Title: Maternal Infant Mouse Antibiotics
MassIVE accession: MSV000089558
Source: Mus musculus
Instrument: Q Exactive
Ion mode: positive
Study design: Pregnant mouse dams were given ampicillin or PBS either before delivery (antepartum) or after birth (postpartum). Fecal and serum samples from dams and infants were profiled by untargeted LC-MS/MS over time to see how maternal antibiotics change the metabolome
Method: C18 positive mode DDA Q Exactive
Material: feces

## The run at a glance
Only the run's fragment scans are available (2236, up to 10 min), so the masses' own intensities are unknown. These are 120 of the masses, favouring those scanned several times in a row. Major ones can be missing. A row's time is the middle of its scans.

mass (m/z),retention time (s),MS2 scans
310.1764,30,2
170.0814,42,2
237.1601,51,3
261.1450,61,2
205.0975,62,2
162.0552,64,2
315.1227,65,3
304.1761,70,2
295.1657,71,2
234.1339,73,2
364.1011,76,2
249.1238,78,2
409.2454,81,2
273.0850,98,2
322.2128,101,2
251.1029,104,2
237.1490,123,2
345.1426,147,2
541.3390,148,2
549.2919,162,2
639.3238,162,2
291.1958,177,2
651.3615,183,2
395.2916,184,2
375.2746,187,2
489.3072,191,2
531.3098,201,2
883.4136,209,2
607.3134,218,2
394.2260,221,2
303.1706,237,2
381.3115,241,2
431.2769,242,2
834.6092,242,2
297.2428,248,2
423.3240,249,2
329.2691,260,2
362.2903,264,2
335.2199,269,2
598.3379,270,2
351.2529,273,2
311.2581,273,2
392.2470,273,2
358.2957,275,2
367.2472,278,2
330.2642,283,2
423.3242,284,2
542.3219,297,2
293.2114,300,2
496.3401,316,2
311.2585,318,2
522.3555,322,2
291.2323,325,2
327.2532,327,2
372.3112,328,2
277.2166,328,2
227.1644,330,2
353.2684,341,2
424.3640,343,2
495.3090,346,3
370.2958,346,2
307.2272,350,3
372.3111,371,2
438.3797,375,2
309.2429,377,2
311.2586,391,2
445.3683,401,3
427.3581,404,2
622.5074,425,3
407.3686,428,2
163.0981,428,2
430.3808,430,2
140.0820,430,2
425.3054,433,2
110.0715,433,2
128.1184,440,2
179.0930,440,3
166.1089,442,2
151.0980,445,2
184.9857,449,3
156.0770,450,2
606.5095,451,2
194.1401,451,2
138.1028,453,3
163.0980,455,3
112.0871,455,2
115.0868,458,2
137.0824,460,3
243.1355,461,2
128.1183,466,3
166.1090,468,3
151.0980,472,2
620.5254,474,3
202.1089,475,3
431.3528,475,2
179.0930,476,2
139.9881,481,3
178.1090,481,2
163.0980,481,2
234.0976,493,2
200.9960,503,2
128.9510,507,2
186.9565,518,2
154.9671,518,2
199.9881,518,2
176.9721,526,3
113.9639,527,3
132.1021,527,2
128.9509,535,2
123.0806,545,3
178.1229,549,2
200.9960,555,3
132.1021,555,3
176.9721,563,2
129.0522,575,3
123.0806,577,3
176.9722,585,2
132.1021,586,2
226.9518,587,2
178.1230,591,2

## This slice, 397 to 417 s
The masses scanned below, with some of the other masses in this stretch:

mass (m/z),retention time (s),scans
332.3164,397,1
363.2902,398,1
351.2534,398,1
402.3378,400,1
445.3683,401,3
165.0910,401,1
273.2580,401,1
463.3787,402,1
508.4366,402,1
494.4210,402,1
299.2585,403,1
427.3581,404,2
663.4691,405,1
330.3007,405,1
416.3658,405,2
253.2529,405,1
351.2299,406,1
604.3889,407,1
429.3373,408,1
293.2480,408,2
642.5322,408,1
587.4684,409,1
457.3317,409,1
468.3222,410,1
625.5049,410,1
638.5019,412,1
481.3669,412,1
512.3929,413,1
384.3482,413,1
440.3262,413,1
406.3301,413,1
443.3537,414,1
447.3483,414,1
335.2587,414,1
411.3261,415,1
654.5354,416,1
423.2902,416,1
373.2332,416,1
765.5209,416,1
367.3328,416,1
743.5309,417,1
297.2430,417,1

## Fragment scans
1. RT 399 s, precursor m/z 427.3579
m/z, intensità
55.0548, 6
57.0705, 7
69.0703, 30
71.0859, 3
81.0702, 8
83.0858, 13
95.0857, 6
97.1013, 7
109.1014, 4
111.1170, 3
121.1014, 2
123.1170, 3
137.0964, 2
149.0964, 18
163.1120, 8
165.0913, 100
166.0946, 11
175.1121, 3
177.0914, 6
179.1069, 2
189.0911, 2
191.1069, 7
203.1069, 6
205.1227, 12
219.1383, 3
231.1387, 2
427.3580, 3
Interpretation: Ion formula C29H47O2+; adduct and structure open. (p = 0.99). Likely class: Prenol lipids.
Peak formulas, by exact mass:
- 427.3580 C29H47O2+ precursor
- 205.1227 C13H17O2+
- 203.1069 C13H15O2+
- 191.1069 C12H15O2+
- 177.0914 C11H13O2+
- 165.0913 C10H13O2+
- 163.1120 C11H15O+
- 149.0964 C10H13O+
- 109.1014 C8H13+
- 97.1013 C7H13+
- 95.0857 C7H11+
- 83.0858 C6H11+
- 81.0702 C6H9+
- 69.0703 C5H9+
- 57.0705 C4H9+
- 55.0548 C4H7+

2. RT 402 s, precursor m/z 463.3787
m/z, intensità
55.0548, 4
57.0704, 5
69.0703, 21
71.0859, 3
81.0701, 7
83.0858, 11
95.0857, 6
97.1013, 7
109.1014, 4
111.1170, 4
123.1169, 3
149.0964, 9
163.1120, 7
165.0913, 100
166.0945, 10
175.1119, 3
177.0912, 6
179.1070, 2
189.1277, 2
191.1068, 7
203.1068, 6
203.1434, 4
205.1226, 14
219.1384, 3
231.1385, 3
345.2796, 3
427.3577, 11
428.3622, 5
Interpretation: [M+H]+ of C29H50O4; a weak lead is Cc1c(C)c2c(c(C)c1O)CCC(C)(CCCC(C)CCCC(C)(O)CCCC(C)(C)O)O2 or something close to it. (p = 0.51). Likely class: Prenol lipids.
Peak formulas, by exact mass:
- 427.3577 C29H47O2+ loss of 2 H2O
- 205.1226 C13H17O2+
- 203.1068 C13H15O2+
- 191.1068 C12H15O2+
- 177.0912 C11H13O2+
- 165.0913 C10H13O2+
- 163.1120 C11H15O+
- 149.0964 C10H13O+
- 111.1170 C8H15+
- 109.1014 C8H13+
- 97.1013 C7H13+
- 95.0857 C7H11+
- 83.0858 C6H11+
- 81.0701 C6H9+
- 69.0703 C5H9+
- 57.0704 C4H9+
Chance of each structure for C29H50O4 [M+H]+:
- Cc1c(C)c2c(c(C)c1O)CCC(C)(CCCC(C)CCCC(C)(O)CCCC(C)(C)O)O2: 0.15
- Cc1c(C)c2c(c(C)c1O)CCC(C)(CCCC(C)CC(O)CC(C)CCCC(C)(C)O)O2: 0.05
- other: 0.80

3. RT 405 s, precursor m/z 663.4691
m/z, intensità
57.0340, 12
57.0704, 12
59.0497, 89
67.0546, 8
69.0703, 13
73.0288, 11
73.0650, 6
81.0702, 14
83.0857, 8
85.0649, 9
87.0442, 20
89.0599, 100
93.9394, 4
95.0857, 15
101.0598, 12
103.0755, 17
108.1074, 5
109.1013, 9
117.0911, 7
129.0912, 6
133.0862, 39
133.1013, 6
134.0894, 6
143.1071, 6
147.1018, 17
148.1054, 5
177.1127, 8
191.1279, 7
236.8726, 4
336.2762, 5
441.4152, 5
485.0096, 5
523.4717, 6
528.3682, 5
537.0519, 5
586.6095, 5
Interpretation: Formula candidates: C35H67O11+, score 0.80. Top candidate: [M+H]+ of C35H66O11. Under C35H67O11+: peaks explained: 523.4717 C33H63O4+, 191.1279 C9H19O4+, 177.1127 C8H17O4+, 147.1018 C7H15O3+, 143.1071 C8H15O2+, 129.0912 C7H13O2+, 117.0911 C6H13O2+, 109.1013 C8H13+, 103.0755 C5H11O2+, 101.0598 C5H9O2+, 95.0857 C7H11+, 89.0599 C4H9O2+, 87.0442 C4H7O2+, 85.0649 C5H9O+, 83.0857 C6H11+, 81.0702 C6H9+, 73.0650 C4H9O+, 73.0288 C3H5O2+, 69.0703 C5H9+, 67.0546 C5H7+, 59.0497 C3H7O+, 57.0704 C4H9+, 57.0340 C3H5O+.

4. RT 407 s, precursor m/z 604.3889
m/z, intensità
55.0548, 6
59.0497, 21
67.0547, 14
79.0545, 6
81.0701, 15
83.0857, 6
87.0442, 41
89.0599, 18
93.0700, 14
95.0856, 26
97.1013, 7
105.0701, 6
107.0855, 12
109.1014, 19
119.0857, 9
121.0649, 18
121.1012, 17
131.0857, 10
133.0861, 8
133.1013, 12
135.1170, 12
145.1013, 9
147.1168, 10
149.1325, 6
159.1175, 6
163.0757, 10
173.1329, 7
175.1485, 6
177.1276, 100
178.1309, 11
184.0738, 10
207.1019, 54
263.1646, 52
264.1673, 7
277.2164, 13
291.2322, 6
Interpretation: Formula candidates: C31H58NO8S+, score 0.10. Fragments with one fitting formula: 173.1329 C13H17+, 159.1175 C12H15+, 149.1325 C11H17+, 147.1168 C11H15+, 145.1013 C11H13+, 131.0857 C10H11+, 121.0649 C8H9O+, 119.0857 C9H11+, 109.1014 C8H13+, 107.0855 C8H11+, 105.0701 C8H9+, 97.1013 C7H13+, 95.0856 C7H11+, 93.0700 C7H9+, 89.0599 C4H9O2+, 87.0442 C4H7O2+, 83.0857 C6H11+, 81.0701 C6H9+, 79.0545 C6H7+, 67.0547 C5H7+, 59.0497 C3H7O+, 55.0548 C4H7+.

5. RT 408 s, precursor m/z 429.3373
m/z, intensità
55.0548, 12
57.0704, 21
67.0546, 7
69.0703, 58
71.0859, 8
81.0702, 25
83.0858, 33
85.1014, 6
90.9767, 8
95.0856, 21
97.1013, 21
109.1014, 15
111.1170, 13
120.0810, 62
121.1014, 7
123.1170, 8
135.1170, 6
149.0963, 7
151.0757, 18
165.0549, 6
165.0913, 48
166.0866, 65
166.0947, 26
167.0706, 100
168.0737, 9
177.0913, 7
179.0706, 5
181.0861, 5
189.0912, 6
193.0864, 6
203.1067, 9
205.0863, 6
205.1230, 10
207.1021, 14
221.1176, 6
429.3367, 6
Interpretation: Fragments with one fitting formula: 167.0706 C9H11O3+, 166.0866 C9H12NO2+, 165.0913 C10H13O2+, 151.0757 C9H11O2+, 149.0963 C10H13O+, 123.1170 C9H15+, 120.0810 C8H10N+, 111.1170 C8H15+, 109.1014 C8H13+, 97.1013 C7H13+, 95.0856 C7H11+, 85.1014 C6H13+, 83.0858 C6H11+, 81.0702 C6H9+, 71.0859 C5H11+, 69.0703 C5H9+, 67.0546 C5H7+, 57.0704 C4H9+, 55.0548 C4H7+.

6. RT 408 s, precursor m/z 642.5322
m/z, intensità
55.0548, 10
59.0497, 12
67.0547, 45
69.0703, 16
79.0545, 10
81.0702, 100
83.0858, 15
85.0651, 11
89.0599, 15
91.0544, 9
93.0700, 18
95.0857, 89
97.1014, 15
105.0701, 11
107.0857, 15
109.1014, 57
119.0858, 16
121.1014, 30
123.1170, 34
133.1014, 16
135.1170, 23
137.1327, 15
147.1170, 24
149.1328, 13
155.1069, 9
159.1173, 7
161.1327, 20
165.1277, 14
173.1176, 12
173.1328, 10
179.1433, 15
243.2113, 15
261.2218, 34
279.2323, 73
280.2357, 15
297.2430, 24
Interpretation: Best ion formula, uncertain: C37H72NO7+. (p = 0.52).
Peak formulas, by exact mass:
- 297.2430 C18H33O3+
- 279.2323 C18H31O2+
- 261.2218 C18H29O+
- 243.2113 C18H27+
- 179.1433 C12H19O+
- 173.1328 C13H17+
- 173.1176 C9H17O3+
- 165.1277 C11H17O+
- 161.1327 C12H17+
- 159.1173 C12H15+
- 155.1069 C9H15O2+
- 149.1328 C11H17+
- 147.1170 C11H15+
- 137.1327 C10H17+
- 123.1170 C9H15+
- 119.0858 C9H11+
- 109.1014 C8H13+
- 107.0857 C8H11+
- 105.0701 C8H9+
- 97.1014 C7H13+
- 95.0857 C7H11+
- 93.0700 C7H9+
- 91.0544 C7H7+
- 85.0651 C5H9O+
- 83.0858 C6H11+
- 81.0702 C6H9+
- 79.0545 C6H7+
- 69.0703 C5H9+
- 67.0547 C5H7+
- 59.0497 C3H7O+
- 55.0548 C4H7+

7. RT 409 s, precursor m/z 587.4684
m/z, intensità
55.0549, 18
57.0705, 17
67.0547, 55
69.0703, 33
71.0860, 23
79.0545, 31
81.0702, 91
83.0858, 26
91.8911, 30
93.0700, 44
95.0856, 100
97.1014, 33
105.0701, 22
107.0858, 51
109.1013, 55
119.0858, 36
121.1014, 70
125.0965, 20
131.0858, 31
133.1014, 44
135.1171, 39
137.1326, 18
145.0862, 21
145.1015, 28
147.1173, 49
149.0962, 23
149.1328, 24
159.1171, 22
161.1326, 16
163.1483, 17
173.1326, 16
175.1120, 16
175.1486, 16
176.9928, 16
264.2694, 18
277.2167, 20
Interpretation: Best ion formula, uncertain: C37H63O5+.
Peak formulas, by exact mass:
- 277.2167 C18H29O2+
- 175.1486 C13H19+
- 175.1120 C12H15O+
- 173.1326 C13H17+
- 163.1483 C12H19+
- 161.1326 C12H17+
- 159.1171 C12H15+
- 149.1328 C11H17+
- 149.0962 C10H13O+
- 147.1173 C11H15+
- 145.1015 C11H13+
- 145.0862 C7H13O3+
- 137.1326 C10H17+
- 131.0858 C10H11+
- 125.0965 C8H13O+
- 119.0858 C9H11+
- 109.1013 C8H13+
- 107.0858 C8H11+
- 105.0701 C8H9+
- 97.1014 C7H13+
- 95.0856 C7H11+
- 93.0700 C7H9+
- 83.0858 C6H11+
- 81.0702 C6H9+
- 79.0545 C6H7+
- 71.0860 C5H11+
- 69.0703 C5H9+
- 67.0547 C5H7+
- 57.0705 C4H9+
- 55.0549 C4H7+

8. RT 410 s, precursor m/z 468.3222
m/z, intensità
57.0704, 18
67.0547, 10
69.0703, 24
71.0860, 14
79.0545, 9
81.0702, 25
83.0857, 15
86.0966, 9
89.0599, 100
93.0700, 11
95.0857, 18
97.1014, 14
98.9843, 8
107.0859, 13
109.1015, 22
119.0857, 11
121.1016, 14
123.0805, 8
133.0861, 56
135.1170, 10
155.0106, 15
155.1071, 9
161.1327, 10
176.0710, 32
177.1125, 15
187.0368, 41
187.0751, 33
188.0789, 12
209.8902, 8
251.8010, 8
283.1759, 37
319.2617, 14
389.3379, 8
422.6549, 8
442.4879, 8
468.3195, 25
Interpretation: Fragments with one fitting formula: 161.1327 C12H17+, 155.1071 C9H15O2+, 123.0805 C8H11O+, 119.0857 C9H11+, 109.1015 C8H13+, 107.0859 C8H11+, 97.1014 C7H13+, 95.0857 C7H11+, 93.0700 C7H9+, 89.0599 C4H9O2+, 86.0966 C5H12N+, 83.0857 C6H11+, 81.0702 C6H9+, 79.0545 C6H7+, 71.0860 C5H11+, 69.0703 C5H9+, 67.0547 C5H7+, 57.0704 C4H9+.

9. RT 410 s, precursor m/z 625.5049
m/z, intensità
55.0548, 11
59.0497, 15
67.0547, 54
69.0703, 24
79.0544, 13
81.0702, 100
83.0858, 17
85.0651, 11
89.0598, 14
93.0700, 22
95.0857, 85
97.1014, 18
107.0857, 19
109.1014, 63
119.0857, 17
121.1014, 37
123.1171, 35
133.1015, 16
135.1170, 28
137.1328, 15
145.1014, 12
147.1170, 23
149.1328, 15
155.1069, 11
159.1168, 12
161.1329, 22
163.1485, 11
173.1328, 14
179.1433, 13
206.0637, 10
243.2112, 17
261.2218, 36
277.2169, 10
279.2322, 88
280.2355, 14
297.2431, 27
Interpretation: Best ion formula, uncertain: C37H69O7+. This ion alone may not settle the call. (p = 0.63).
Peak formulas, by exact mass:
- 297.2431 C18H33O3+
- 279.2322 C18H31O2+
- 277.2169 C18H29O2+
- 261.2218 C18H29O+
- 243.2112 C18H27+
- 179.1433 C12H19O+
- 173.1328 C13H17+
- 163.1485 C12H19+
- 161.1329 C12H17+
- 159.1168 C12H15+
- 155.1069 C9H15O2+
- 149.1328 C11H17+
- 147.1170 C11H15+
- 145.1014 C11H13+
- 137.1328 C10H17+
- 123.1171 C9H15+
- 119.0857 C9H11+
- 109.1014 C8H13+
- 107.0857 C8H11+
- 97.1014 C7H13+
- 95.0857 C7H11+
- 93.0700 C7H9+
- 85.0651 C5H9O+
- 83.0858 C6H11+
- 81.0702 C6H9+
- 79.0544 C6H7+
- 69.0703 C5H9+
- 67.0547 C5H7+
- 59.0497 C3H7O+
- 55.0548 C4H7+

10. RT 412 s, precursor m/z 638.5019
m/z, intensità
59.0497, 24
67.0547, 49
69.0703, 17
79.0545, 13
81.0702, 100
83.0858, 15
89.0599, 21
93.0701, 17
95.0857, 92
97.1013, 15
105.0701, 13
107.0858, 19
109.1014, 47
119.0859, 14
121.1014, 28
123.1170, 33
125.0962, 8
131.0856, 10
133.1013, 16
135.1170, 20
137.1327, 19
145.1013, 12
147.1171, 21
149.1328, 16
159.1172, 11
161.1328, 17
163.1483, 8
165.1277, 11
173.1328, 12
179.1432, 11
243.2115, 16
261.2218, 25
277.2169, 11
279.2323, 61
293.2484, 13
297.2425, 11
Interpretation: Fragments with one fitting formula: 173.1328 C13H17+, 165.1277 C11H17O+, 163.1483 C12H19+, 161.1328 C12H17+, 159.1172 C12H15+, 149.1328 C11H17+, 147.1171 C11H15+, 145.1013 C11H13+, 137.1327 C10H17+, 131.0856 C10H11+, 125.0962 C8H13O+, 123.1170 C9H15+, 119.0859 C9H11+, 109.1014 C8H13+, 107.0858 C8H11+, 105.0701 C8H9+, 97.1013 C7H13+, 95.0857 C7H11+, 93.0701 C7H9+, 89.0599 C4H9O2+, 83.0858 C6H11+, 81.0702 C6H9+, 79.0545 C6H7+, 69.0703 C5H9+, 67.0547 C5H7+, 59.0497 C3H7O+.

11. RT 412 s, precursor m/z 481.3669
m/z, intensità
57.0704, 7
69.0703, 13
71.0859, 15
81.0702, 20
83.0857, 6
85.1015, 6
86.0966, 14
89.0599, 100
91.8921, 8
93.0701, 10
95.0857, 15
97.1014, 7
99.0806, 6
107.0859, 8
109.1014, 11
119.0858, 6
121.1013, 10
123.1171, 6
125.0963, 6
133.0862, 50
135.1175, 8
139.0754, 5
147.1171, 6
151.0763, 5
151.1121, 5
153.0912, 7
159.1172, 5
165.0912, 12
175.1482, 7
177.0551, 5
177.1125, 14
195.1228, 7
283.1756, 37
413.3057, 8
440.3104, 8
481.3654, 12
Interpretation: Fragments with one fitting formula: 165.0912 C10H13O2+, 159.1172 C12H15+, 153.0912 C9H13O2+, 151.1121 C10H15O+, 147.1171 C11H15+, 125.0963 C8H13O+, 123.1171 C9H15+, 119.0858 C9H11+, 109.1014 C8H13+, 107.0859 C8H11+, 99.0806 C6H11O+, 97.1014 C7H13+, 95.0857 C7H11+, 93.0701 C7H9+, 89.0599 C4H9O2+, 86.0966 C5H12N+, 85.1015 C6H13+, 83.0857 C6H11+, 81.0702 C6H9+, 71.0859 C5H11+, 69.0703 C5H9+, 57.0704 C4H9+.

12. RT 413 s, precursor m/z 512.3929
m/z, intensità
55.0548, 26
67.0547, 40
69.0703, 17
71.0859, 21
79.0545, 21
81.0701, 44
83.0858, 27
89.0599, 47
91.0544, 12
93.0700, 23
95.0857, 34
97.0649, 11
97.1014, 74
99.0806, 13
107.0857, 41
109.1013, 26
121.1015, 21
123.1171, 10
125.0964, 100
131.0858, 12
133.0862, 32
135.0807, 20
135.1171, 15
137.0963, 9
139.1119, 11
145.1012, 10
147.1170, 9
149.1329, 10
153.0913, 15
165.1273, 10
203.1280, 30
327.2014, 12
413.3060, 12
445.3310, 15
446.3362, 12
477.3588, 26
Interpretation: C29H54NO6+; most likely C29H50O6 as [M+NH4]+. No structure assigned. (p = 0.83).
Peak formulas, by exact mass:
- 477.3588 C29H49O5+ loss of H2O + NH3
- 445.3310 C28H45O4+
- 413.3060 C27H41O3+
- 203.1280 C10H19O4+
- 165.1273 C11H17O+
- 153.0913 C9H13O2+
- 149.1329 C11H17+
- 147.1170 C11H15+
- 145.1012 C11H13+
- 139.1119 C9H15O+
- 137.0963 C9H13O+
- 135.0807 C9H11O+
- 131.0858 C10H11+
- 125.0964 C8H13O+
- 123.1171 C9H15+
- 109.1013 C8H13+
- 107.0857 C8H11+
- 99.0806 C6H11O+
- 97.1014 C7H13+
- 97.0649 C6H9O+
- 95.0857 C7H11+
- 93.0700 C7H9+
- 91.0544 C7H7+
- 83.0858 C6H11+
- 81.0701 C6H9+
- 79.0545 C6H7+
- 71.0859 C5H11+
- 69.0703 C5H9+
- 67.0547 C5H7+
- 55.0548 C4H7+

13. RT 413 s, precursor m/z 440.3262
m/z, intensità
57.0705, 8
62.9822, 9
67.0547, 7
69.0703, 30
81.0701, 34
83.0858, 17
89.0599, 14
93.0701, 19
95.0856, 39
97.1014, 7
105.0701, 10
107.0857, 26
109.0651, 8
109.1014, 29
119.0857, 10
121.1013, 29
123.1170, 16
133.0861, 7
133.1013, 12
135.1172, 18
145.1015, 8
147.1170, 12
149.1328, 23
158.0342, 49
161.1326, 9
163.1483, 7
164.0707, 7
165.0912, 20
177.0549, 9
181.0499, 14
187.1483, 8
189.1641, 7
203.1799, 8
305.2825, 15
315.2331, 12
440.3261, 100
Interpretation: Fragments with one fitting formula: 163.1483 C12H19+, 161.1326 C12H17+, 149.1328 C11H17+, 147.1170 C11H15+, 145.1015 C11H13+, 123.1170 C9H15+, 119.0857 C9H11+, 109.1014 C8H13+, 109.0651 C7H9O+, 107.0857 C8H11+, 105.0701 C8H9+, 97.1014 C7H13+, 95.0856 C7H11+, 93.0701 C7H9+, 89.0599 C4H9O2+, 83.0858 C6H11+, 81.0701 C6H9+, 69.0703 C5H9+, 67.0547 C5H7+, 57.0705 C4H9+.

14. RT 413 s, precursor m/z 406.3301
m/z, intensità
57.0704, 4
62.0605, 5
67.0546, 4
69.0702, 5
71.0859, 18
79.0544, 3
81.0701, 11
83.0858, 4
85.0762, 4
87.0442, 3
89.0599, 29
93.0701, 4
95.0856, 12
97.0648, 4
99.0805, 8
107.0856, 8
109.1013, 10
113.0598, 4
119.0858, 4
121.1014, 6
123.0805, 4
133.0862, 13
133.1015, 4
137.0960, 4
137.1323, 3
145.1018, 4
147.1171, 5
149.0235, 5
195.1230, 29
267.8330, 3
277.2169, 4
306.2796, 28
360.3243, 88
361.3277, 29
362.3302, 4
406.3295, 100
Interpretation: Best ion formula, uncertain: C23H45NNaO3+. (p = 0.59).
Peak formulas, by exact mass:
- 406.3295 C23H45NNaO3+ precursor
- 360.3243 C22H43NNaO+ loss of CH2O2
- 306.2796 C20H36NO+
- 147.1171 C11H15+
- 145.1018 C11H13+
- 137.0960 C9H13O+
- 123.0805 C8H11O+
- 119.0858 C9H11+
- 109.1013 C8H13+
- 107.0856 C8H11+
- 99.0805 C6H11O+
- 97.0648 C6H9O+
- 95.0856 C7H11+
- 93.0701 C7H9+
- 83.0858 C6H11+
- 81.0701 C6H9+
- 71.0859 C5H11+
- 69.0702 C5H9+
- 67.0546 C5H7+
- 62.0605 C2H8NO+
- 57.0704 C4H9+

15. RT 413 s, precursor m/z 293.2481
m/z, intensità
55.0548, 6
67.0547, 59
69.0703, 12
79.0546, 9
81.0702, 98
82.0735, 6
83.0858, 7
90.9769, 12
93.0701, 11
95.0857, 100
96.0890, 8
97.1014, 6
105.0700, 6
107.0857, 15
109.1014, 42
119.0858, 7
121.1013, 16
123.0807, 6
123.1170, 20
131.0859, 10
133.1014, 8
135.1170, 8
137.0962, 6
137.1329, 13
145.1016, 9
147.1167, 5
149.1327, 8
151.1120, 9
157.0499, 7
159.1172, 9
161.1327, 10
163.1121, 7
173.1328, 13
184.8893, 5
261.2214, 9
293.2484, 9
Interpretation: A weak lead: FA 18:3 methyl ester, C19H32O2, [M+H]+. (p = 0.84).
Peak formulas, by exact mass:
- 293.2484 C19H33O2+ precursor
- 261.2214 C18H29O+ loss of CH4O
- 163.1121 C11H15O+
- 161.1327 C12H17+
- 159.1172 C12H15+
- 151.1120 C10H15O+
- 149.1327 C11H17+
- 147.1167 C11H15+
- 145.1016 C11H13+
- 137.1329 C10H17+
- 137.0962 C9H13O+
- 131.0859 C10H11+
- 123.1170 C9H15+
- 123.0807 C8H11O+
- 119.0858 C9H11+
- 109.1014 C8H13+
- 107.0857 C8H11+
- 105.0700 C8H9+
- 97.1014 C7H13+
- 95.0857 C7H11+
- 93.0701 C7H9+
- 83.0858 C6H11+
- 81.0702 C6H9+
- 79.0546 C6H7+
- 69.0703 C5H9+
- 67.0547 C5H7+
- 55.0548 C4H7+

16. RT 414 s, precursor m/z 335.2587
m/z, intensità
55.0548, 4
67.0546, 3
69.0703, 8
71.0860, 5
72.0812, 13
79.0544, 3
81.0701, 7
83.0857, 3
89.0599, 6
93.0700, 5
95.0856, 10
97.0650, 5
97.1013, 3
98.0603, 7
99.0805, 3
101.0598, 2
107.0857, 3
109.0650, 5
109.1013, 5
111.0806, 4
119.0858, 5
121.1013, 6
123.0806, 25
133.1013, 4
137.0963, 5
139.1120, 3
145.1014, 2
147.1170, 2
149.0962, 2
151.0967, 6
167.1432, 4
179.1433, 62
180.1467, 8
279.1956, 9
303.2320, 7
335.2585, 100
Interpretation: Ion formula C21H35O3+; adduct and structure open. A better scan would help confirm this. (p = 0.93).
Peak formulas, by exact mass:
- 335.2585 C21H35O3+ precursor
- 303.2320 C20H31O2+ loss of CH4O
- 279.1956 C17H27O3+ loss of C4H8
- 179.1433 C12H19O+
- 167.1432 C11H19O+
- 149.0962 C10H13O+
- 139.1120 C9H15O+
- 137.0963 C9H13O+
- 123.0806 C8H11O+
- 119.0858 C9H11+
- 111.0806 C7H11O+
- 109.1013 C8H13+
- 109.0650 C7H9O+
- 107.0857 C8H11+
- 99.0805 C6H11O+
- 97.1013 C7H13+
- 97.0650 C6H9O+
- 95.0856 C7H11+
- 93.0700 C7H9+
- 83.0857 C6H11+
- 81.0701 C6H9+
- 79.0544 C6H7+
- 71.0860 C5H11+
- 69.0703 C5H9+
- 67.0546 C5H7+
- 55.0548 C4H7+

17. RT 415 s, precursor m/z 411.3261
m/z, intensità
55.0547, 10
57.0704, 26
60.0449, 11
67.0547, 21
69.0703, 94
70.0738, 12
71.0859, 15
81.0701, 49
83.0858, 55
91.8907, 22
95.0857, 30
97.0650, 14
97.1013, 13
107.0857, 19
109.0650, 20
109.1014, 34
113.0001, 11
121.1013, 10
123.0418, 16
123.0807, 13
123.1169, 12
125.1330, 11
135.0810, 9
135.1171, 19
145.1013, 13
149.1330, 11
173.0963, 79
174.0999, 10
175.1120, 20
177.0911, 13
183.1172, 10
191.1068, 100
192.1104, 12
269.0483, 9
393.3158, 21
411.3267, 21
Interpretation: [M+H]+ of C28H42O2; a weak lead is CC(C)C(C)C=CC(C)C1CCC2C3=C(CCC21C)C1(C)CCC(O)CC1=CC3=O or something close to it. A better scan would help confirm this. (p = 0.50).
Peak formulas, by exact mass:
- 411.3267 C28H43O2+ precursor
- 393.3158 C28H41O+ loss of H2O
- 191.1068 C12H15O2+
- 183.1172 C14H15+
- 177.0911 C11H13O2+
- 175.1120 C12H15O+
- 173.0963 C12H13O+
- 149.1330 C11H17+
- 145.1013 C11H13+
- 135.0810 C9H11O+
- 125.1330 C9H17+
- 123.1169 C9H15+
- 123.0807 C8H11O+
- 109.1014 C8H13+
- 109.0650 C7H9O+
- 107.0857 C8H11+
- 97.1013 C7H13+
- 97.0650 C6H9O+
- 95.0857 C7H11+
- 83.0858 C6H11+
- 81.0701 C6H9+
- 71.0859 C5H11+
- 69.0703 C5H9+
- 67.0547 C5H7+
- 57.0704 C4H9+
- 55.0547 C4H7+
Chance of each structure:
- CC(C)C(C)C=CC(C)C1CCC2C3=C(CCC21C)C1(C)CCC(O)CC1=CC3=O as [M+H]+: 0.35
- Ergosterol peroxide, CC(C)C(C)C=CC(C)C1CCC2C1(C)CCC1C23C=CC2(CC(O)CCC12C)OO3 as [M+H-H2O]+: 0.03
- other: 0.62

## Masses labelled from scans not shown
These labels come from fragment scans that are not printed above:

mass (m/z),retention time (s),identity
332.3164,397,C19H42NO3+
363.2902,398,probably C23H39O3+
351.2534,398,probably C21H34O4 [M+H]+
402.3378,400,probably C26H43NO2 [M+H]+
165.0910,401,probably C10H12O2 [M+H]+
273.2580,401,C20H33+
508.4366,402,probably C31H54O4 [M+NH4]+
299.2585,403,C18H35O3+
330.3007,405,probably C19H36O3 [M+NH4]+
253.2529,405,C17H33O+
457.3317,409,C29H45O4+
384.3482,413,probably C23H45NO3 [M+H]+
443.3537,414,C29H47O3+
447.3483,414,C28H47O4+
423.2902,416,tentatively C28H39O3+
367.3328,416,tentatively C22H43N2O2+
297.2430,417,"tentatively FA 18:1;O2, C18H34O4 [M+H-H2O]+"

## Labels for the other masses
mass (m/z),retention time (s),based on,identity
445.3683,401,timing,probably [M+H-H2O]+ of the molecule that gives 463.3787 (C29H50O4)
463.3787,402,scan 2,"tentatively Cc1c(C)c2c(c(C)c1O)CCC(C)(CCCC(C)CCCC(C)(O)CCCC(C)(C)O)O2 or an isomer, C29H50O4 [M+H]+"
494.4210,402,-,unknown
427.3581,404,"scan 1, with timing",probably [M+H-2H2O]+ of the molecule that gives 463.3787 (C29H50O4)
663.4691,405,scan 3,unknown
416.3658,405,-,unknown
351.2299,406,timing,probably [M+K]+ of the molecule that gives 330.3007 (C19H36O3)
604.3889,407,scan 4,unknown
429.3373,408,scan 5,unknown
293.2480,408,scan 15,"tentatively FA 18:3 methyl ester, C19H32O2 [M+H]+"
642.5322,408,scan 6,tentatively C37H72NO7+
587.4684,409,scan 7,tentatively C37H63O5+
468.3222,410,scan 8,unknown
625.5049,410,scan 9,tentatively C37H69O7+
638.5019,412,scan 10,unknown
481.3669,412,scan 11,unknown
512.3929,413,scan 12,probably C29H50O6 [M+NH4]+
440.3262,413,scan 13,unknown
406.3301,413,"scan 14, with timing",probably [M+Na]+ of the molecule that gives 384.3482 (C23H45NO3)
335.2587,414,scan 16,probably C21H35O3+
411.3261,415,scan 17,"tentatively CC(C)C(C)C=CC(C)C1CCC2C3=C(CCC21C)C1(C)CCC(O)CC1=CC3=O or an isomer, C28H42O2 [M+H]+"
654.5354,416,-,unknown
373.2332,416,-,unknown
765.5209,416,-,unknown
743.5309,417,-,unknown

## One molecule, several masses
- At 402 s, 3 masses probably come from one molecule, tentatively Cc1c(C)c2c(c(C)c1O)CCC(C)(CCCC(C)CCCC(C)(O)CCCC(C)(C)O)O2 or an isomer (C29H50O4): 463.3787 [M+H]+, 445.3683 [M+H-H2O]+ and 427.3581 [M+H-2H2O]+.
- At 405 s, 2 masses probably come from one molecule, C19H36O3: 330.3007 [M+NH4]+ and 351.2299 [M+K]+.
- At 413 s, 2 masses probably come from one molecule, C23H45NO3: 384.3482 [M+H]+ and 406.3301 [M+Na]+.